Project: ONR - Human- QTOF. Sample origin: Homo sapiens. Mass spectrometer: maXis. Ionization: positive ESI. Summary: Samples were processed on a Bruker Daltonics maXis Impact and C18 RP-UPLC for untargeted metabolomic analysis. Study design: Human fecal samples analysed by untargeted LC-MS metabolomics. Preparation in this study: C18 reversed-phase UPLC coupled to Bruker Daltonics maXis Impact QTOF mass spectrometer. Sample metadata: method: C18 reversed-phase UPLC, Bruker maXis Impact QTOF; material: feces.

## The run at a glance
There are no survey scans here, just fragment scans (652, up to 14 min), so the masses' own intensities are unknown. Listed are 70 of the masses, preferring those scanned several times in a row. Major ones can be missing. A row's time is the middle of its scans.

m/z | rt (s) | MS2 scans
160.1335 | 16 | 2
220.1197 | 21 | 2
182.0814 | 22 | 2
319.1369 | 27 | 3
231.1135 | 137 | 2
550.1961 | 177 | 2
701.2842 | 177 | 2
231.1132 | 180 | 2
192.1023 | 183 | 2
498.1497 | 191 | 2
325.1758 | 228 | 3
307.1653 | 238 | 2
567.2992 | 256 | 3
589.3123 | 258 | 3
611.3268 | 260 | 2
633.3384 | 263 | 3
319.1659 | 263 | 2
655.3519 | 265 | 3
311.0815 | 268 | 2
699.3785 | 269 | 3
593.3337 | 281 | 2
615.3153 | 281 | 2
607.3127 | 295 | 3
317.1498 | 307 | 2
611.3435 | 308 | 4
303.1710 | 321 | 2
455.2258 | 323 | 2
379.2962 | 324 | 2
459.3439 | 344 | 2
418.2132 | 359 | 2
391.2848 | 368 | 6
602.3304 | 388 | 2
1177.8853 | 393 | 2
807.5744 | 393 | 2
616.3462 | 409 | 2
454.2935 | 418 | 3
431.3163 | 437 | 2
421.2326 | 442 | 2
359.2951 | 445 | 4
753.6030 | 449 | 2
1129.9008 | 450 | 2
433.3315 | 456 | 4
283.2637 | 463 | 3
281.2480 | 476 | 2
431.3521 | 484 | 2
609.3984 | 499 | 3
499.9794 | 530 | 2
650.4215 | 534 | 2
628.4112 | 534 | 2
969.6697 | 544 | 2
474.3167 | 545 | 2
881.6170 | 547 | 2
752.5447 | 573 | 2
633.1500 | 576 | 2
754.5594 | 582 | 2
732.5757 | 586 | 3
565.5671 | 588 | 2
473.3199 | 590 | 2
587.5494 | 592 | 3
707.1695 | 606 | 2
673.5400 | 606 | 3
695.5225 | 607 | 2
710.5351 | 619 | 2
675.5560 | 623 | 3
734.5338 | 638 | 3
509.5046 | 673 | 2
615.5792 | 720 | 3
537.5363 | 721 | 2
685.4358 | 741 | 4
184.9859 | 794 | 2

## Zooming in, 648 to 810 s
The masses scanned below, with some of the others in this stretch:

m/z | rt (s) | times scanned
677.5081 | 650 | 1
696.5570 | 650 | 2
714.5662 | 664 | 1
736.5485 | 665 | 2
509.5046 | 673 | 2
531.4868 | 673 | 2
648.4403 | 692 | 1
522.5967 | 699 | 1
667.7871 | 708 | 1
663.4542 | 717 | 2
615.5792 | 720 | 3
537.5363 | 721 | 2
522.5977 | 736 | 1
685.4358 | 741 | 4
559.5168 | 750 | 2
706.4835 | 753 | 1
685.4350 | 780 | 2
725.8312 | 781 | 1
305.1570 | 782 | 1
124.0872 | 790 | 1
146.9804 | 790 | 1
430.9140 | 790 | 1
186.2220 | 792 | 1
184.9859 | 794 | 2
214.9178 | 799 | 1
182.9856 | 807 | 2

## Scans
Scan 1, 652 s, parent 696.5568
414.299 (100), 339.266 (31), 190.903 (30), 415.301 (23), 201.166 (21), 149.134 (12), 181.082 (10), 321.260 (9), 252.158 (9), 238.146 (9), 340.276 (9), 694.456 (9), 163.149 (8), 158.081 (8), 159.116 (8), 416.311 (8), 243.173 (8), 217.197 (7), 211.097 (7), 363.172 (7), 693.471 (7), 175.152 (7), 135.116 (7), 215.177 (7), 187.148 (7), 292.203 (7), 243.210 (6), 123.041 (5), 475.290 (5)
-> Tentative composition C44H74NO5+. This scan alone may not settle the call.

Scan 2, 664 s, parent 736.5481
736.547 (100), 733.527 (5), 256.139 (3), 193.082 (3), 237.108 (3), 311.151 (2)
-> The ion is C44H75NNaO6+. This ion alone may not settle the call.

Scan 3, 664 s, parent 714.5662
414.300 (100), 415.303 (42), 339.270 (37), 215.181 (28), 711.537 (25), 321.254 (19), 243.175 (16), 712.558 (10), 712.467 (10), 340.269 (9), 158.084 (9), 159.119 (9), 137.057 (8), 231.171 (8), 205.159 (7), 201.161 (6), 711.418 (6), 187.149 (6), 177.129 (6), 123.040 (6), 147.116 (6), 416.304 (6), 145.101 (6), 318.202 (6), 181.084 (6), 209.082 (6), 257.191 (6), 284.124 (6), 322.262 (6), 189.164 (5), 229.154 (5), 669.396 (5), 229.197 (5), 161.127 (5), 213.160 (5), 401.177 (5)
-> Tentative composition C44H76NO6+. The call may need more than this one scan.
Fragment ions: 145.101 C11H13+ | 187.149 C14H19+ | 189.164 C14H21+ | 205.159 C14H21O+ | 209.082 C11H13O4+ | 243.175 C17H23O+ | 257.191 C18H25O+ | 339.270 C24H35O+ | 414.300 C26H40NO3+

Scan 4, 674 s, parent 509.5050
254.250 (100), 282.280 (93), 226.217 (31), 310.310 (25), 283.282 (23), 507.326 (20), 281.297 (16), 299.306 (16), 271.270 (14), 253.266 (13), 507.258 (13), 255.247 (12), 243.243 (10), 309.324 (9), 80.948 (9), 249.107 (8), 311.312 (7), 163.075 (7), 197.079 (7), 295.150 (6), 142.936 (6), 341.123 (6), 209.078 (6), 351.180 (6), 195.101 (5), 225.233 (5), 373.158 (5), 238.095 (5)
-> The ion is C32H65N2O2+. This scan alone may not settle the call.

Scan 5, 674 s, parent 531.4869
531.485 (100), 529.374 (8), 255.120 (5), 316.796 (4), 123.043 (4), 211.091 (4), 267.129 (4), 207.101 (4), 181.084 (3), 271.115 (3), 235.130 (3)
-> The ion is C32H64N2NaO2+. This ion alone may not settle the call.

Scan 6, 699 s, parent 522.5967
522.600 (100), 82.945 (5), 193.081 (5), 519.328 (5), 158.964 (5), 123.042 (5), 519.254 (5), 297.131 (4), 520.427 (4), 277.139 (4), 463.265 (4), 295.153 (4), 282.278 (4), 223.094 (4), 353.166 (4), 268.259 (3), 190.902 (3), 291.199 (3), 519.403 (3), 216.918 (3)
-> Tentative composition C36H76N+. This scan alone may not settle the call.

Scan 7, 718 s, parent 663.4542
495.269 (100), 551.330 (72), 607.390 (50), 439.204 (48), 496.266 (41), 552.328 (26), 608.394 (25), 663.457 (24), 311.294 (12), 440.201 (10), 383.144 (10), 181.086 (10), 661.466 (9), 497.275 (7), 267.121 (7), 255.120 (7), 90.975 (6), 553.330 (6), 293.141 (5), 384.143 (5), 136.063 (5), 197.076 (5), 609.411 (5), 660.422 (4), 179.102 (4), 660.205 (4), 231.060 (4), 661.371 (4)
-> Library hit: Tris(2,4-di-tert-butylphenyl)phosphate; C42H63O4P; [M+H]+; CC(C)(C)c1ccc(OP(=O)(Oc2ccc(C(C)(C)C)cc2C(C)(C)C)Oc2ccc(C(C)(C)C)cc2C(C)(C)C)c(C(C)(C)C)c1. Regioisomers cannot be ruled out by MS2.
Fragment ions: 439.204 C26H32O4P+ | 495.269 C30H40O4P+ | 551.330 C34H48O4P+ | 607.390 C38H56O4P+ (C4H8 lost) | 663.457 C42H64O4P+ precursor

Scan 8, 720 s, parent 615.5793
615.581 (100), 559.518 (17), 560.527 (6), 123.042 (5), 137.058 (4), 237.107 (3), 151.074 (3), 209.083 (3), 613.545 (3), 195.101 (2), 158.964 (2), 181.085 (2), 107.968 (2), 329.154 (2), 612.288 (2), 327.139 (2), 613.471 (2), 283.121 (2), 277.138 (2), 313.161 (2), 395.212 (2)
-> Likely inorganic or metal-containing ion. This scan alone may not settle the call.

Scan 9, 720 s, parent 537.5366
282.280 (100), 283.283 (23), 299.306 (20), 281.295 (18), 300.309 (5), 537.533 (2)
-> [M+H]+ of C34H68N2O2; a weak lead is N-[2-(hexadecanoylamino)ethyl]hexadecanamide, CCCCCCCCCCCCCCCC(=O)NCCNC(=O)CCCCCCCCCCCCCCC or something close to it.
Fragment ions: 281.295 C18H37N2+ | 282.280 C18H36NO+ | 299.306 C18H39N2O+ | 537.533 C34H69N2O2+ precursor

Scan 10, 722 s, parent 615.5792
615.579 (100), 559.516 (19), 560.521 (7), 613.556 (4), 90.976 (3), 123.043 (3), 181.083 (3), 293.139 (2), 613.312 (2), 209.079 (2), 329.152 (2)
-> Likely inorganic or metal-containing ion. This scan alone may not settle the call.

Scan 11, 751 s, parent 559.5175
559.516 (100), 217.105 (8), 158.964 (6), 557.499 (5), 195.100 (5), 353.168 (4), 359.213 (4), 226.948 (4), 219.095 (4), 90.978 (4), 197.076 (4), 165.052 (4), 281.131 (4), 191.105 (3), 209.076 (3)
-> Likely inorganic or metal-containing ion. This scan alone may not settle the call.

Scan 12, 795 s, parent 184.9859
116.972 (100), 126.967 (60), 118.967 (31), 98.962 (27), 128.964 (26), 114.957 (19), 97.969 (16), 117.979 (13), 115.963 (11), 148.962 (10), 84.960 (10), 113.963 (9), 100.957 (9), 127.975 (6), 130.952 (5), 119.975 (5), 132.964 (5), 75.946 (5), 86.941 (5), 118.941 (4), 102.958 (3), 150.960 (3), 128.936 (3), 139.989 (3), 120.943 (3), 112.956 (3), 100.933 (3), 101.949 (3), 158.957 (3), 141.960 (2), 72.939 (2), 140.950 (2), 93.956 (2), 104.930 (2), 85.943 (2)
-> Likely inorganic or metal-containing ion.

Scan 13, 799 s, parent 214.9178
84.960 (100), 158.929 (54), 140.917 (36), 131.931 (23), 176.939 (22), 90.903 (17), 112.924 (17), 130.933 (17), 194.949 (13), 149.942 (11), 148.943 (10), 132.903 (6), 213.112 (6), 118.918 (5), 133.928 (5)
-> Likely inorganic or metal-containing ion.

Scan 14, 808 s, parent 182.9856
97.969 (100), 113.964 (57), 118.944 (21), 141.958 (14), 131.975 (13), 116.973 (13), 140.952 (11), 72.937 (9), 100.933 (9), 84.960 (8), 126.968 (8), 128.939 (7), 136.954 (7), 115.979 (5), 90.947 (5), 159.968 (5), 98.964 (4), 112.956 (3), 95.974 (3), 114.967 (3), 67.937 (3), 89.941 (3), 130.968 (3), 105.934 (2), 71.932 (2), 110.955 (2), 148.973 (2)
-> Likely inorganic or metal-containing ion.

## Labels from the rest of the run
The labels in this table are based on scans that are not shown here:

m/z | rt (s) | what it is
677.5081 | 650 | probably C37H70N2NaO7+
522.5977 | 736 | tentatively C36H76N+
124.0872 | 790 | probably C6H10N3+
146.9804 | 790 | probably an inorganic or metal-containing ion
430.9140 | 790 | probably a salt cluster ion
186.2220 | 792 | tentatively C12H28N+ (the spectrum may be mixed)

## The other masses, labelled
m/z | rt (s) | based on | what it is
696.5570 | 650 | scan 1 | tentatively C44H74NO5+
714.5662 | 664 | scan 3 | tentatively C44H76NO6+
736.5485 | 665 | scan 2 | probably C44H75NNaO6+
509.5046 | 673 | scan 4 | probably C32H65N2O2+
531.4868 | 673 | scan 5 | probably C32H64N2NaO2+
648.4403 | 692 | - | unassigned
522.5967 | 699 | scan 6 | tentatively C36H76N+
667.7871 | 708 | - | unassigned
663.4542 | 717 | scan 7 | putatively Tris(2,4-di-tert-butylphenyl)phosphate, C42H63O4P [M+H]+, usually a lab contaminant
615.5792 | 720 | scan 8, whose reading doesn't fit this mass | unassigned
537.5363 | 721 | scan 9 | tentatively N-[2-(hexadecanoylamino)ethyl]hexadecanamide or an isomer, C34H68N2O2 [M+H]+, usually a lab contaminant
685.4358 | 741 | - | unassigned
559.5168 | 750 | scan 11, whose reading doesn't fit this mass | unassigned
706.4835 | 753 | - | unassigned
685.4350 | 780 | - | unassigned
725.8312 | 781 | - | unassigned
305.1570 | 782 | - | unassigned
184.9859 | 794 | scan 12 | probably an inorganic or metal-containing ion
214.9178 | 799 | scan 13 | probably an inorganic or metal-containing ion
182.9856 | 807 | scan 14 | probably an inorganic or metal-containing ion